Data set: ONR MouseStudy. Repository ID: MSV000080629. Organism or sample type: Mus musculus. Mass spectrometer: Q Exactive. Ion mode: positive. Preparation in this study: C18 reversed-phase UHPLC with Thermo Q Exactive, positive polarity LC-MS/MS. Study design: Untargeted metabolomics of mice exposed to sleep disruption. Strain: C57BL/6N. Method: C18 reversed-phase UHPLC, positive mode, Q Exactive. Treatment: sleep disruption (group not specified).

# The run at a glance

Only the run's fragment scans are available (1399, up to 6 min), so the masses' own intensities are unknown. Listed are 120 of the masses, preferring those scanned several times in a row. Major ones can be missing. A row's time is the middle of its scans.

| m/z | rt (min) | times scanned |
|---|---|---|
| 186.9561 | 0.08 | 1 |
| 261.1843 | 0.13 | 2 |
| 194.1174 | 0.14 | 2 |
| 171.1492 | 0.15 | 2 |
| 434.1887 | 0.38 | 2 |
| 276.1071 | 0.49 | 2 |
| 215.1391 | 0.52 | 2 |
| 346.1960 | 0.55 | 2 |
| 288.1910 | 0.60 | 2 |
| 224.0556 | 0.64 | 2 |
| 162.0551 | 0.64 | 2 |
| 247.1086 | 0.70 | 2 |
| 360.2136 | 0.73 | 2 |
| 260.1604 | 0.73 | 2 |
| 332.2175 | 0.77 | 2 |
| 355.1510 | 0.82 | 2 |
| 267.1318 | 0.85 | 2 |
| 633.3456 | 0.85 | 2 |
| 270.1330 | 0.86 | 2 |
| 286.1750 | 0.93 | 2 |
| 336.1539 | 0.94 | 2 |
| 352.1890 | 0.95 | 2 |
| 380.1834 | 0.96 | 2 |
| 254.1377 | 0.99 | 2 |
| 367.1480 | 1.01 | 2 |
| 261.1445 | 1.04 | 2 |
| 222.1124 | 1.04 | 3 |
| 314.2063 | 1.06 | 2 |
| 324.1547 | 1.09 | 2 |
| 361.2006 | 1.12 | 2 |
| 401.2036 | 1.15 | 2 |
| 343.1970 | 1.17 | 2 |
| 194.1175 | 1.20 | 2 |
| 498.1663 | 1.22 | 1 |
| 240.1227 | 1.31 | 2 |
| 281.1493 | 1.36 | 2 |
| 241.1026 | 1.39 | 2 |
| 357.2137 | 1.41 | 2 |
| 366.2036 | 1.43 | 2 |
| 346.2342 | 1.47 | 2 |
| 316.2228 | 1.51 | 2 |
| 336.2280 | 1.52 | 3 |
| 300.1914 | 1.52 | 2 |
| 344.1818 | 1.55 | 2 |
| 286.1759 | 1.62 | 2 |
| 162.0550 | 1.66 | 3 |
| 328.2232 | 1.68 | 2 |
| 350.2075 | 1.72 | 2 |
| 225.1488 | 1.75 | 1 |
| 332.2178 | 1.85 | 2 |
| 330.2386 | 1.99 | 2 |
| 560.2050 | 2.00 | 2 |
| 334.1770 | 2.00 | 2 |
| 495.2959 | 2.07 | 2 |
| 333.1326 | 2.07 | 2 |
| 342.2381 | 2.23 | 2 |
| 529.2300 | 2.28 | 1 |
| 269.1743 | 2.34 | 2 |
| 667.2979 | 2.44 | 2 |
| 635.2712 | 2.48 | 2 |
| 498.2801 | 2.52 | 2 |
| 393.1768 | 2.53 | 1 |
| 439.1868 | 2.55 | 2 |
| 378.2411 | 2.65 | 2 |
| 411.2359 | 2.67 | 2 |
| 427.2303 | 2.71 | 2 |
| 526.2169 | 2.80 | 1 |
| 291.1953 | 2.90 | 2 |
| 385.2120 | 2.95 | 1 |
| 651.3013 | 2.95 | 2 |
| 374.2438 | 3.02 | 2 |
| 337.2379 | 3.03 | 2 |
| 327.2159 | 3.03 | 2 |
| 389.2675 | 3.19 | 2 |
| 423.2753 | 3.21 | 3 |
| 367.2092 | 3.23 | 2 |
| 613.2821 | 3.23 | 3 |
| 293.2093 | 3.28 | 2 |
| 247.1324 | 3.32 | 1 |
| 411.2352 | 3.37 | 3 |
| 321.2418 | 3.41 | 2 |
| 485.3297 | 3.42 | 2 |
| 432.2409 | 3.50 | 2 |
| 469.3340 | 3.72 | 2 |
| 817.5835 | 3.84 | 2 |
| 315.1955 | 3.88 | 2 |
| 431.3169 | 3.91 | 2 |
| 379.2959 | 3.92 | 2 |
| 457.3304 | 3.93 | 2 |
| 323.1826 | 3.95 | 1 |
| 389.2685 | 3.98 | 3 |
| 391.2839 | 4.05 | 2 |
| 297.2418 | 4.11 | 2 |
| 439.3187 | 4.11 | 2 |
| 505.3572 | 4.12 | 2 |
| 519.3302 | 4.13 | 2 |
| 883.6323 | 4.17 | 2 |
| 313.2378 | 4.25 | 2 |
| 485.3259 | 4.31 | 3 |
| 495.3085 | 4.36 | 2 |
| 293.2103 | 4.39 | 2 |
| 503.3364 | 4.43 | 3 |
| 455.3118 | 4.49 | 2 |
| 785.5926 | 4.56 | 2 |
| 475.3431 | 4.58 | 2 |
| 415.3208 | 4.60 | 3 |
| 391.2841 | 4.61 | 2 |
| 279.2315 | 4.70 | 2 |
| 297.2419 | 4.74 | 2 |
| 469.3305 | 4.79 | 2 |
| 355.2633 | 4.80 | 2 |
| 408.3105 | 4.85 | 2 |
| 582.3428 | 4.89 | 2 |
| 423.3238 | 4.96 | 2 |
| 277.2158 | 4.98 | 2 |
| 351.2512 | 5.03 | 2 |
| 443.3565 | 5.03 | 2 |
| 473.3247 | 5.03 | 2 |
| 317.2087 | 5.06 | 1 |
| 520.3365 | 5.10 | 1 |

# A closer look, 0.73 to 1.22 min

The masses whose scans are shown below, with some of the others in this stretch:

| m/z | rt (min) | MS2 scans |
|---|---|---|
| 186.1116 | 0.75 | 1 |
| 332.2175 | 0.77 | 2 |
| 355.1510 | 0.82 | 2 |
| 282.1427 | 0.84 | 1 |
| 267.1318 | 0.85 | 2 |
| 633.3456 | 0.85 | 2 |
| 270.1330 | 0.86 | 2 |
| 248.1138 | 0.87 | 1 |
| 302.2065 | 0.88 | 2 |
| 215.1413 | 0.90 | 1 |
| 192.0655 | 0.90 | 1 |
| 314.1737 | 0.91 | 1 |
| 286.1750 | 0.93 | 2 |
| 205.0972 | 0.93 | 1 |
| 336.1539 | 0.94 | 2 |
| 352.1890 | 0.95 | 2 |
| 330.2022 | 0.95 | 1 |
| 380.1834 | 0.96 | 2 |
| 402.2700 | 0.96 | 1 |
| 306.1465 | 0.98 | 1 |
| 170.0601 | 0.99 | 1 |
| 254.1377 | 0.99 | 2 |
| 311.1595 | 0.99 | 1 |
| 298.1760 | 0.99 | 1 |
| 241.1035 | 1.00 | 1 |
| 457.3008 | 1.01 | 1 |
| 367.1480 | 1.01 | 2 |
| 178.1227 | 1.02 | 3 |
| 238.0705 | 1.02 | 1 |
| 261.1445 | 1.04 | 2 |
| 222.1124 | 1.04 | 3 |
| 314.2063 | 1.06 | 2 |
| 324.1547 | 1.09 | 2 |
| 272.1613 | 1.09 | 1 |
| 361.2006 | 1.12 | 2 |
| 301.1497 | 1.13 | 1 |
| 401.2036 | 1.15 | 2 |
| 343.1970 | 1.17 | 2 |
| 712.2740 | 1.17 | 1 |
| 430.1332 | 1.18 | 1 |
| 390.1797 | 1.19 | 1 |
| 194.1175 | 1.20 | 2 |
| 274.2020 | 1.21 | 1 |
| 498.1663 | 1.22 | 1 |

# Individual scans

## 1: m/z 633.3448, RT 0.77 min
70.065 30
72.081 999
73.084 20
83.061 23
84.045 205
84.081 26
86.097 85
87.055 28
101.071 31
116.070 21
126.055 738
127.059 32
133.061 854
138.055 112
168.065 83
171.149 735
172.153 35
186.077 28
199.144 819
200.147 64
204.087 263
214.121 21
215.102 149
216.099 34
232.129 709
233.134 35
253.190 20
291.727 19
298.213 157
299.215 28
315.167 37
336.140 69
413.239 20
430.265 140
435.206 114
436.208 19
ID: Ion C27H49N6O11+, likely [M+H]+ of C27H48N6O11; structure open. Likely class: Saccharolipids.
Annotated peaks:
- 72.081: C4H10N+
- 84.045: C4H6NO+
- 86.097: C5H12N+
- 126.055: C6H8NO2+
- 133.061: C4H9N2O3+
- 138.055: C7H8NO2+
- 168.065: C8H10NO3+
- 171.149: C9H19N2O+
- 199.144: C10H19N2O2+
- 215.102: C9H15N2O4+
- 232.129: C9H18N3O4+
- 298.213: C15H28N3O3+
Ranked candidates for C27H48N6O11 [M+H]+:
- CC(=O)NC1C(NC(=O)CC(NC(=O)C(NC(=O)C(NC(=O)C(N)C(C)C)C(C)C)C(C)C)C(=O)O)OC(CO)C(O)C1O (in silico) 0.19
- none of these 0.81

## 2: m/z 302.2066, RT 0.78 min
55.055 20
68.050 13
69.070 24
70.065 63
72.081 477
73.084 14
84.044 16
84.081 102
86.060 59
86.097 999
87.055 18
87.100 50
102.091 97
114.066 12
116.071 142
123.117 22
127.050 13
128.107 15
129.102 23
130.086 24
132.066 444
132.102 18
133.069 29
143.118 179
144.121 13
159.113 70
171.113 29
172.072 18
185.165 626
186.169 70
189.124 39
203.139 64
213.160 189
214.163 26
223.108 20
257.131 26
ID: Ion C14H28N3O4+, likely [M+H]+ of C14H27N3O4; structure open. Likely class: Polypeptides.
Annotated peaks:
- 70.065: C4H8N+
- 72.081: C4H10N+
- 84.081: C5H10N+
- 86.060: C4H8NO+
- 86.097: C5H12N+
- 102.091: C5H12NO+
- 116.071: C5H10NO2+
- 132.066: C5H10NO3+
- 143.118: C7H15N2O+
- 159.113: C7H15N2O2+
- 185.165: C10H21N2O+
- 203.139: C9H19N2O3+
- 213.160: C11H21N2O2+
Ranked candidates for C14H27N3O4 [M+H]+:
- Ile-Val-Ala, CCC(C)C(N)C(=O)NC(C(=O)NC(C)C(=O)O)C(C)C 0.06
- Val-Ile-Ala, CCC(C)C(NC(=O)C(N)C(C)C)C(=O)NC(C)C(=O)O 0.04
- none of these 0.90

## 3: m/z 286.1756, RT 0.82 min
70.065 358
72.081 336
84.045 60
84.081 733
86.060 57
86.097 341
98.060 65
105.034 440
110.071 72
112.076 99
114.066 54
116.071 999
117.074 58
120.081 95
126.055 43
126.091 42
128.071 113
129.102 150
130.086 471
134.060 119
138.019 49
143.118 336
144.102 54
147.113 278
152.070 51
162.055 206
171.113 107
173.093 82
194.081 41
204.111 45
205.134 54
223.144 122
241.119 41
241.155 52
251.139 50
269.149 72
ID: Ion C13H24N3O4+, likely [M+H]+ of C13H23N3O4; structure open. Likely class: Carboxylic acids and derivatives.
Annotated peaks:
- 70.065: C4H8N+
- 72.081: C4H10N+
- 84.045: C4H6NO+
- 84.081: C5H10N+
- 86.060: C4H8NO+
- 86.097: C5H12N+
- 98.060: C5H8NO+
- 105.034: C7H5O+
- 110.071: C5H8N3+
- 112.076: C6H10NO+
- 114.066: C4H8N3O+
- 116.071: C5H10NO2+
- 120.081: C8H10N+
- 126.055: C6H8NO2+
- 126.091: C7H12NO+
- 128.071: C6H10NO2+
- 129.102: C6H13N2O+
- 130.086: C6H12NO2+
- 134.060: C8H8NO+
- 138.019: C6H4NO3+
- 143.118: C7H15N2O+
- 144.102: C7H14NO2+
- 147.113: C6H15N2O2+
- 152.070: C8H10NO2+
- 171.113: C8H15N2O2+
- 173.093: C7H13N2O3+
- 194.081: C10H12NO3+
- 205.134: C12H17N2O+
- 223.144: C12H19N2O2+
- 241.119: C11H17N2O4+
- 241.155: C12H21N2O3+
- 251.139: C13H19N2O3+
- 269.149: C13H21N2O4+
Ranked candidates for C13H23N3O4 [M+H]+:
- Gly-Ile-Pro, CCC(C)C(NC(=O)CN)C(=O)N1CCCC1C(=O)O 0.16
- CC(C)CC(N)C(=O)NCC(=O)N1CCCC1C(=O)O 0.04
- Gly-Leu-Pro, CC(C)CC(NC(=O)CN)C(=O)N1CCCC1C(=O)O 0.04
- none of these 0.76

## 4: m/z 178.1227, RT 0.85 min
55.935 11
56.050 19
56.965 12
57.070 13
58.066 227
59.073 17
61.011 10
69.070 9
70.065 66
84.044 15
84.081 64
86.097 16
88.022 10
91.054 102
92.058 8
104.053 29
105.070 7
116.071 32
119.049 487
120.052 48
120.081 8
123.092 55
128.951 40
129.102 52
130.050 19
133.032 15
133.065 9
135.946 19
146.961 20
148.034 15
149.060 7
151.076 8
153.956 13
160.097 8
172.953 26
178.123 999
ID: The ion is C11H16NO+.
Annotated peaks:
- 58.066: C3H8N+
- 70.065: C4H8N+
- 84.081: C5H10N+
- 91.054: C7H7+
- 119.049: C8H7O+
- 178.123: C11H16NO+ (precursor)
Ranked candidates for C11H16NO [M]+:
- (2-formylphenyl)methyl-trimethylazanium, C[N+](C)(C)Cc1ccccc1C=O 0.38
- (3-formylphenyl)methyl-trimethylazanium, C[N+](C)(C)Cc1cccc(C=O)c1 0.18
- trimethyl(phenacyl)azanium, C[N+](C)(C)CC(=O)c1ccccc1 0.08
- (4-formylphenyl)methyl-trimethylazanium, C[N+](C)(C)Cc1ccc(C=O)cc1 0.05
- none of these 0.31

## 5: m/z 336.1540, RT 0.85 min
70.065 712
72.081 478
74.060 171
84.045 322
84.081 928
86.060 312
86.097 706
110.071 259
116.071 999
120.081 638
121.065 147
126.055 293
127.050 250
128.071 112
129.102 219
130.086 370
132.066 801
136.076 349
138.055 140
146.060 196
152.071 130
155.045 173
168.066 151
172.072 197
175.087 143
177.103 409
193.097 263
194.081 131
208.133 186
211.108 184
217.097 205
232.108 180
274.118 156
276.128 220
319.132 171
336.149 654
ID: Low-mass fragments fit 168.066 C8H10NO3+, 155.045 C6H7N2O3+, 152.071 C8H10NO2+, 138.055 C7H8NO2+, 136.076 C8H10NO+, 132.066 C5H10NO3+, 130.086 C6H12NO2+, 129.102 C6H13N2O+, 128.071 C6H10NO2+, 127.050 C5H7N2O2+, 126.055 C6H8NO2+, 121.065 C8H9O+, 120.081 C8H10N+, 116.071 C5H10NO2+, 86.097 C5H12N+, 86.060 C4H8NO+, 84.081 C5H10N+, 84.045 C4H6NO+, 74.060 C3H8NO+, 72.081 C4H10N+, 70.065 C4H8N+. Possible markers: 136.076 (tyrosine immonium), 120.081 (phenylalanine immonium), 86.097 (leucine or isoleucine immonium). Ranked ion formulas (unconfirmed): C16H22N3O5+ 0.11. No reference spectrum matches.

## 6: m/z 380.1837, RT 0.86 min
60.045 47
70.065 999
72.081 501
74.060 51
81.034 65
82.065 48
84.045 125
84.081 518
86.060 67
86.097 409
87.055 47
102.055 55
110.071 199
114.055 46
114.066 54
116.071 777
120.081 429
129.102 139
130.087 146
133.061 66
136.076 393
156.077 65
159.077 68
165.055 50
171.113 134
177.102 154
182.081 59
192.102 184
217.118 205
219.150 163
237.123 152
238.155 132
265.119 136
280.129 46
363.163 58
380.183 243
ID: Low-mass fragments fit 171.113 C8H15N2O2+, 159.077 C6H11N2O3+, 136.076 C8H10NO+, 130.087 C6H12NO2+, 129.102 C6H13N2O+, 120.081 C8H10N+, 116.071 C5H10NO2+, 114.066 C4H8N3O+, 110.071 C5H8N3+, 102.055 C4H8NO2+, 86.097 C5H12N+, 86.060 C4H8NO+, 84.081 C5H10N+, 84.045 C4H6NO+, 81.034 C5H5O+, 74.060 C3H8NO+, 72.081 C4H10N+, 70.065 C4H8N+. Possible markers: 136.076 (tyrosine immonium), 120.081 (phenylalanine immonium), 110.071 (histidine immonium). Ranked ion formulas (unconfirmed): C15H30N3O6S+ 0.11. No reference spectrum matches.

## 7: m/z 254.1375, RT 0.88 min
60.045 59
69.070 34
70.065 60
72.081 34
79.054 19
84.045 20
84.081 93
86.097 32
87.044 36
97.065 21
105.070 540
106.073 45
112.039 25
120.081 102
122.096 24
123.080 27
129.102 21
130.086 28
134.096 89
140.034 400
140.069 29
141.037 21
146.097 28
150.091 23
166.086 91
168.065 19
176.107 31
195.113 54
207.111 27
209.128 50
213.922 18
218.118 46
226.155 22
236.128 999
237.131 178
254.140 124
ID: Ion C13H20NO4+, likely [M+H]+ of C13H19NO4; structure open.
Annotated peaks:
- 60.045: C2H6NO+
- 70.065: C4H8N+
- 84.081: C5H10N+
- 105.070: C8H9+
- 120.081: C8H10N+
- 134.096: C9H12N+
- 140.034: C6H6NO3+
- 166.086: C9H12NO2+
- 218.118: C13H16NO2+
- 236.128: C13H18NO3+
- 254.140: C13H20NO4+ (precursor)

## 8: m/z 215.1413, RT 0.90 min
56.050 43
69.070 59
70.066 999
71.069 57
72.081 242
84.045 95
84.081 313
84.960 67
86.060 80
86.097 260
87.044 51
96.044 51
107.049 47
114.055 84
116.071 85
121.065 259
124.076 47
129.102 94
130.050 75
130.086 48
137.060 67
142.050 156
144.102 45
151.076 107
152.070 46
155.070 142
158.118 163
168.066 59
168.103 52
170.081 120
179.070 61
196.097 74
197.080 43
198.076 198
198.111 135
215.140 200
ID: Low-mass fragments fit 170.081 C8H12NO3+, 168.103 C9H14NO2+, 121.065 C8H9O+, 72.081 C4H10N+, 70.066 C4H8N+, 69.070 C5H9+. Possible markers: 70.066 (proline immonium). No formula scored well. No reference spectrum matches.

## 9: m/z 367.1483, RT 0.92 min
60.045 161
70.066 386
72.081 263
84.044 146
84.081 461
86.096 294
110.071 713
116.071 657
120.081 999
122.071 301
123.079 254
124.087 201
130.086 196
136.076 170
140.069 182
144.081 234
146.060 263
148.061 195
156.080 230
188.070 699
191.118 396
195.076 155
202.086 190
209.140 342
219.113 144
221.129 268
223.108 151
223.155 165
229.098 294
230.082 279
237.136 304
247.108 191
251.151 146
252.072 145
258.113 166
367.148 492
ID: Ion C17H23N2O7+, likely [M+H]+ of C17H22N2O7; structure open.
Annotated peaks:
- 60.045: C2H6NO+
- 70.066: C4H8N+
- 72.081: C4H10N+
- 84.044: C4H6NO+
- 84.081: C5H10N+
- 86.096: C5H12N+
- 116.071: C5H10NO2+
- 120.081: C8H10N+
- 130.086: C6H12NO2+
- 136.076: C8H10NO+
- 144.081: C10H10N+
- 146.060: C9H8NO+
- 148.061: C5H10NO4+
- 156.080: C11H10N+
- 188.070: C11H10NO2+
- 191.118: C11H15N2O+
- 195.076: C9H11N2O3+
- 202.086: C12H12NO2+
- 219.113: C12H15N2O2+
- 221.129: C12H17N2O2+
- 223.108: C11H15N2O3+
- 229.098: C13H13N2O2+
- 230.082: C13H12NO3+
- 237.136: C13H19NO3+•
- 247.108: C13H15N2O3+
- 251.151: C14H21NO3+•
- 258.113: C15H16NO3+
- 367.148: C17H23N2O7+ (precursor)
Ranked candidates for C17H22N2O7 [M+H]+:
- 1-beta-D-Glucopyranosyl-L-tryptophan, NC(Cc1cn(C2OC(CO)C(O)C(O)C2O)c2ccccc12)C(=O)O 0.09
- Tryptophan 2-C-mannoside, NC(Cc1c(C2OC(CO)C(O)C(O)C2O)[nH]c2ccccc12)C(=O)O 0.06
- none of these 0.85

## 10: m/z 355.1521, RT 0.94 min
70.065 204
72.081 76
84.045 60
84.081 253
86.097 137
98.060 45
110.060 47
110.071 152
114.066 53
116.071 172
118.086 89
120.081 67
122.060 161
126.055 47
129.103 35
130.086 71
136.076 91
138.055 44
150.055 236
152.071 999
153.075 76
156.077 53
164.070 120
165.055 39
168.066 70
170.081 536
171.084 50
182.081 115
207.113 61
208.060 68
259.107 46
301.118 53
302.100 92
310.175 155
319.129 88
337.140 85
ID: Ion C16H23N2O7+, likely [M+H]+ of C16H22N2O7; structure open.
Annotated peaks:
- 70.065: C4H8N+
- 72.081: C4H10N+
- 84.045: C4H6NO+
- 84.081: C5H10N+
- 86.097: C5H12N+
- 98.060: C5H8NO+
- 110.060: C6H8NO+
- 116.071: C5H10NO2+
- 118.086: C5H12NO2+
- 120.081: C8H10N+
- 122.060: C7H8NO+
- 126.055: C6H8NO2+
- 130.086: C6H12NO2+
- 136.076: C8H10NO+
- 138.055: C7H8NO2+
- 150.055: C8H8NO2+
- 152.071: C8H10NO2+
- 164.070: C9H10NO2+
- 168.066: C8H10NO3+
- 170.081: C8H12NO3+
- 182.081: C9H12NO3+
- 207.113: C11H15N2O2+
- 208.060: C10H10NO4+
- 259.107: C14H15N2O3+
- 301.118: C16H17N2O4+
- 319.129: C16H19N2O5+
- 337.140: C16H21N2O6+

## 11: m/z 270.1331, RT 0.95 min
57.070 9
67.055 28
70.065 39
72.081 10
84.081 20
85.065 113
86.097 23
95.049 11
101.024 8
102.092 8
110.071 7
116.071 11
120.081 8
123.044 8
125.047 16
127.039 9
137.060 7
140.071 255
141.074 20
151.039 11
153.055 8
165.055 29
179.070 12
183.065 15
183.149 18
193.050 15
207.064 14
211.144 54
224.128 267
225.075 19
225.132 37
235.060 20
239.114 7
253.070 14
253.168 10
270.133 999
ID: Ion C13H20NO5+, likely [M+H]+ of C13H19NO5; structure open. A better scan would help confirm this.
Annotated peaks:
- 67.055: C5H7+
- 70.065: C4H8N+
- 84.081: C5H10N+
- 85.065: C5H9O+
- 86.097: C5H12N+
- 95.049: C6H7O+
- 116.071: C5H10NO2+
- 140.071: C7H10NO2+
- 151.039: C8H7O3+
- 165.055: C9H9O3+
- 179.070: C10H11O3+
- 183.065: C9H11O4+
- 193.050: C10H9O4+
- 224.128: C12H18NO3+
- 225.075: C11H13O5+
- 270.133: C13H20NO5+ (precursor)

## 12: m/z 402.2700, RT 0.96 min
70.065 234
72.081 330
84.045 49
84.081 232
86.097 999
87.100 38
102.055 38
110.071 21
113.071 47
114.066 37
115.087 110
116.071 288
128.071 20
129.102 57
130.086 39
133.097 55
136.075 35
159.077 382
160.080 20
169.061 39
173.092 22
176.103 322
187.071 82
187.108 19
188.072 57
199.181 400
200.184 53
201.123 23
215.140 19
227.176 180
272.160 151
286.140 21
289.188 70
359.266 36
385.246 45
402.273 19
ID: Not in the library, but it fragments like leucylisoleucylarginine (CCC(C)C(NC(=O)C(N)CC(C)C)C(=O)NC(CCCN=C(N)N)C(=O)O) offset by +0.9840 = +O -HN. Ion C18H36N5O5+, neutral C18H35N5O5. Likely change: NH replaced by O (such as amide to acid). The formula is firmer than the structure.
Annotated peaks:
- 70.065: C4H8N+
- 72.081: C4H10N+
- 84.045: C4H6NO+
- 84.081: C5H10N+
- 86.097: C5H12N+
- 102.055: C4H8NO2+
- 110.071: C5H8N3+
- 113.071: C5H9N2O+
- 114.066: C4H8N3O+
- 115.087: C5H11N2O+
- 116.071: C5H10NO2+
- 129.102: C6H13N2O+
- 130.086: C6H12NO2+
- 159.077: C6H11N2O3+
- 173.092: C7H13N2O3+
- 176.103: C6H14N3O3+
- 187.108: C8H15N2O3+
- 199.181: C11H23N2O+
- 227.176: C12H23N2O2+
- 272.160: C12H22N3O4+
- 289.188: C12H25N4O4+
- 385.246: C18H33N4O5+
- 402.273: C18H36N5O5+ (precursor)

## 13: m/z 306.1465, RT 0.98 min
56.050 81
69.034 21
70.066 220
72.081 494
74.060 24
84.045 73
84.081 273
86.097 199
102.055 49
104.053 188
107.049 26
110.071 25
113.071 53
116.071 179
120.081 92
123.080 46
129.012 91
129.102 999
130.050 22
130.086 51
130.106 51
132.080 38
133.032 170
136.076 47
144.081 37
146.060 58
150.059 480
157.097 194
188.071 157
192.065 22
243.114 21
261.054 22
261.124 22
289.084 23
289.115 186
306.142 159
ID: Ion C12H24N3O4S+, likely [M+H]+ of C12H23N3O4S; structure open. Likely class: Carboxylic acids and derivatives.
Annotated peaks:
- 56.050: C3H6N+
- 70.066: C4H8N+
- 72.081: C4H10N+
- 84.045: C4H6NO+
- 84.081: C5H10N+
- 86.097: C5H12N+
- 102.055: C4H8NO2+
- 104.053: C4H10NS+
- 113.071: C5H9N2O+
- 116.071: C5H10NO2+
- 120.081: C8H10N+
- 123.080: C8H11O+
- 129.012: C4H5N2OS+
- 129.102: C6H13N2O+
- 130.086: C6H12NO2+
- 133.032: C5H9O2S+
- 136.076: C8H10NO+
- 146.060: C9H8NO+
- 150.059: C5H12NO2S+
- 157.097: C7H13N2O2+
Ranked candidates for C12H23N3O4S [M+H]+:
- Val-Gly-Met, CSCCC(NC(=O)CNC(=O)C(N)C(C)C)C(=O)O 0.23
- Gly-Val-Met, CSCCC(NC(=O)C(NC(=O)CN)C(C)C)C(=O)O 0.10
- none of these 0.67

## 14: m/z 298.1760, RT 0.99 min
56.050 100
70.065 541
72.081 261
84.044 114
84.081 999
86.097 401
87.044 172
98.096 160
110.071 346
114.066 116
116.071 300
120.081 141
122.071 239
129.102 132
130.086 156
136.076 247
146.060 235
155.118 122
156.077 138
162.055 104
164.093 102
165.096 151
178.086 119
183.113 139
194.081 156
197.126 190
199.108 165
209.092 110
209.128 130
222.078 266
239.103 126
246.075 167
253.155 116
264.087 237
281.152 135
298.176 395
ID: Tentative composition C14H24N3O4+.
Annotated peaks:
- 56.050: C3H6N+
- 70.065: C4H8N+
- 72.081: C4H10N+
- 84.044: C4H6NO+
- 84.081: C5H10N+
- 86.097: C5H12N+
- 87.044: C4H7O2+
- 98.096: C6H12N+
- 110.071: C5H8N3+
- 114.066: C4H8N3O+
- 116.071: C5H10NO2+
- 120.081: C8H10N+
- 122.071: C6H8N3+
- 129.102: C6H13N2O+
- 130.086: C6H12NO2+
- 136.076: C8H10NO+
- 146.060: C9H8NO+
- 155.118: C8H15N2O+
- 156.077: C6H10N3O2+
- 162.055: C9H8NO2+
- 178.086: C10H12NO2+
- 183.113: C9H15N2O2+
- 194.081: C10H12NO3+
- 199.108: C9H15N2O3+
- 209.092: C10H13N2O3+
- 209.128: C11H17N2O2+
- 239.103: C11H15N2O4+
- 253.155: C13H21N2O3+
- 298.176: C14H24N3O4+ (precursor)

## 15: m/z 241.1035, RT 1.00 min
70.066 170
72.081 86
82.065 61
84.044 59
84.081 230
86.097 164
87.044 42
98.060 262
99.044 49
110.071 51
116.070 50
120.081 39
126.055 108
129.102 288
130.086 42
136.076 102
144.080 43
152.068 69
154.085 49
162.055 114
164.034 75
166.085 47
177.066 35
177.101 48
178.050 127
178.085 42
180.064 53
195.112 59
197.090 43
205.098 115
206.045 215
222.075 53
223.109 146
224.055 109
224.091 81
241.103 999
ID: Low-mass fragments fit 116.070 C5H10NO2+, 110.071 C5H8N3+, 87.044 C4H7O2+. Possible markers: 110.071 (histidine immonium). No formula scored well. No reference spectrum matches.

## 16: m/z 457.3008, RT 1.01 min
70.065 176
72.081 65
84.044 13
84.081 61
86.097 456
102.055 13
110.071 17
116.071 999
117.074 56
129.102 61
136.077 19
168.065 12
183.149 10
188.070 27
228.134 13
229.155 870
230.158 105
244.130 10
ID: The ion is C22H41N4O6+. Likely class: Carboxylic acids and derivatives.
Annotated peaks:
- 70.065: C4H8N+
- 72.081: C4H10N+
- 84.081: C5H10N+
- 86.097: C5H12N+
- 116.071: C5H10NO2+
- 129.102: C6H13N2O+
- 229.155: C11H21N2O3+

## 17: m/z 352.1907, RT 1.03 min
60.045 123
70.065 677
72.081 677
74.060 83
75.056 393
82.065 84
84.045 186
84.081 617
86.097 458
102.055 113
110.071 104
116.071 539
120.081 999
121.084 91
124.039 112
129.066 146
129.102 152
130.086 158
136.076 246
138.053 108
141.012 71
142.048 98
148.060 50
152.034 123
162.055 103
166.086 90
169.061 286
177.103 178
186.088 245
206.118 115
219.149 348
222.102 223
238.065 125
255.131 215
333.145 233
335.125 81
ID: Low-mass fragments fit 136.076 C8H10NO+, 130.086 C6H12NO2+, 129.066 C5H9N2O2+, 120.081 C8H10N+, 116.071 C5H10NO2+, 102.055 C4H8NO2+, 86.097 C5H12N+, 84.081 C5H10N+, 84.045 C4H6NO+, 82.065 C5H8N+, 75.056 C2H7N2O+, 74.060 C3H8NO+, 72.081 C4H10N+, 70.065 C4H8N+, 60.045 C2H6NO+. Possible markers: 136.076 (tyrosine immonium), 120.081 (phenylalanine immonium), 86.097 (leucine or isoleucine immonium). No formula scored well. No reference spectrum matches.

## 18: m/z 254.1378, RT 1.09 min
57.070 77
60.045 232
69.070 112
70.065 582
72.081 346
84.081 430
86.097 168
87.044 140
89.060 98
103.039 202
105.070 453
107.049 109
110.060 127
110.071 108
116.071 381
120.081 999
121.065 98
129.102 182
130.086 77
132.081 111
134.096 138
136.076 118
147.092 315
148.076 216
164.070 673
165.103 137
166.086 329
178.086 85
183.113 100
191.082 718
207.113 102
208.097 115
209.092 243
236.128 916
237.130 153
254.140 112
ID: Tentative composition C13H20NO4+. This ion alone may not settle the call.
Annotated peaks:
- 57.070: C4H9+
- 60.045: C2H6NO+
- 69.070: C5H9+
- 70.065: C4H8N+
- 72.081: C4H10N+
- 84.081: C5H10N+
- 86.097: C5H12N+
- 87.044: C4H7O2+
- 89.060: C4H9O2+
- 103.039: C4H7O3+
- 105.070: C8H9+
- 107.049: C7H7O+
- 110.060: C6H8NO+
- 116.071: C5H10NO2+
- 120.081: C8H10N+
- 121.065: C8H9O+
- 130.086: C6H12NO2+
- 132.081: C9H10N+
- 134.096: C9H12N+
- 136.076: C8H10NO+
- 148.076: C9H10NO+
- 164.070: C9H10NO2+
- 166.086: C9H12NO2+
- 178.086: C10H12NO2+
- 208.097: C11H14NO3+
- 236.128: C13H18NO3+
- 254.140: C13H20NO4+ (precursor)

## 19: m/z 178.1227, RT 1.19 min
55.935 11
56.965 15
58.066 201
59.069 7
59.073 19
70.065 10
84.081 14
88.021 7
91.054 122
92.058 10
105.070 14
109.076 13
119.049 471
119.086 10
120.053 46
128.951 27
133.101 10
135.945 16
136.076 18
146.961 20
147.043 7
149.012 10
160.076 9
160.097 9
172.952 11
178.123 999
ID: The ion is C11H16NO+.
Annotated peaks:
- 58.066: C3H8N+
- 91.054: C7H7+
- 119.049: C8H7O+
- 178.123: C11H16NO+ (precursor)
Ranked candidates for C11H16NO [M]+:
- (3-formylphenyl)methyl-trimethylazanium, C[N+](C)(C)Cc1cccc(C=O)c1 0.18
- (2-formylphenyl)methyl-trimethylazanium, C[N+](C)(C)Cc1ccccc1C=O 0.18
- trimethyl(phenacyl)azanium, C[N+](C)(C)CC(=O)c1ccccc1 0.16
- (4-formylphenyl)methyl-trimethylazanium, C[N+](C)(C)Cc1ccc(C=O)cc1 0.04
- none of these 0.44

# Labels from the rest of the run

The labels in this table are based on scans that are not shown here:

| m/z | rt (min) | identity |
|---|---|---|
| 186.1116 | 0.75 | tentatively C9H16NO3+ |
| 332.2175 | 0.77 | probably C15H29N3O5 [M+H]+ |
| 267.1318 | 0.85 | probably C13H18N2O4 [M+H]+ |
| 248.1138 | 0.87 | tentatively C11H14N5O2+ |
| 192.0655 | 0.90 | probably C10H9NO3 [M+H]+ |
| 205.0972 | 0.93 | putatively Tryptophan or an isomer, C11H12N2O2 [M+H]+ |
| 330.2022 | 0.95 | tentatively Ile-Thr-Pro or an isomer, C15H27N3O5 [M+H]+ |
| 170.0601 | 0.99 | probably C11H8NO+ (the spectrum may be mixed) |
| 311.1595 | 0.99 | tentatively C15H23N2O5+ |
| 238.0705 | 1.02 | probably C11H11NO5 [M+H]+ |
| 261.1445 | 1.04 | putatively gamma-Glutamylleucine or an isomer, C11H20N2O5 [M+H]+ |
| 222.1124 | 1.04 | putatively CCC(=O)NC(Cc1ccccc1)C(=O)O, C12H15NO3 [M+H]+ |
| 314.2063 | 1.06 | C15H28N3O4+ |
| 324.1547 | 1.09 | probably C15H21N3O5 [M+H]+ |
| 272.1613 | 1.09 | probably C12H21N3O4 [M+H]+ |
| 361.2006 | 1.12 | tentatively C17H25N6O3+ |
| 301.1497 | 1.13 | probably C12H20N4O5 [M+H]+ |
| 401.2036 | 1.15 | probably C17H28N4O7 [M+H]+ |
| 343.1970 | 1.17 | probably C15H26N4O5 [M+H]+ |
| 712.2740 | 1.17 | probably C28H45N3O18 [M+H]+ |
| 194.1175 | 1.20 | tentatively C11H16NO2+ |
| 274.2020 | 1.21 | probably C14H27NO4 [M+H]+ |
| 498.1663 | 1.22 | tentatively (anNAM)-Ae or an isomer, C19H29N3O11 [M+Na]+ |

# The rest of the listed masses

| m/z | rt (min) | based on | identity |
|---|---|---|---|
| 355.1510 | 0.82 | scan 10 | probably C16H22N2O7 [M+H]+ |
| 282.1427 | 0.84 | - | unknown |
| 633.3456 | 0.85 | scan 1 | probably C27H48N6O11 [M+H]+ |
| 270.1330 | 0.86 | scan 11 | probably C13H19NO5 [M+H]+ |
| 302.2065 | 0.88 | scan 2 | probably C14H27N3O4 [M+H]+ |
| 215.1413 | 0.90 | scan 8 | unknown |
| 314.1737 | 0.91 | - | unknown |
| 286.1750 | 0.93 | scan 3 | probably C13H23N3O4 [M+H]+ |
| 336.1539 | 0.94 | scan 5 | unknown |
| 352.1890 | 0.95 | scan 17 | unknown |
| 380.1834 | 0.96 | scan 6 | unknown |
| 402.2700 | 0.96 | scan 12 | C18H36N5O5+ |
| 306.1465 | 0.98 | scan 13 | probably C12H23N3O4S [M+H]+ |
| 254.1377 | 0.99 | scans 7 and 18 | probably C13H19NO4 [M+H]+ |
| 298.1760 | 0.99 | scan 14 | tentatively C14H24N3O4+ |
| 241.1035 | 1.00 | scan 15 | unknown |
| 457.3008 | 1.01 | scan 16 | C22H41N4O6+ |
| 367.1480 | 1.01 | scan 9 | probably C17H22N2O7 [M+H]+ |
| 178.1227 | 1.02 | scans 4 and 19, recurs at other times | C11H16NO+ (perhaps background, or a peak's tail) |
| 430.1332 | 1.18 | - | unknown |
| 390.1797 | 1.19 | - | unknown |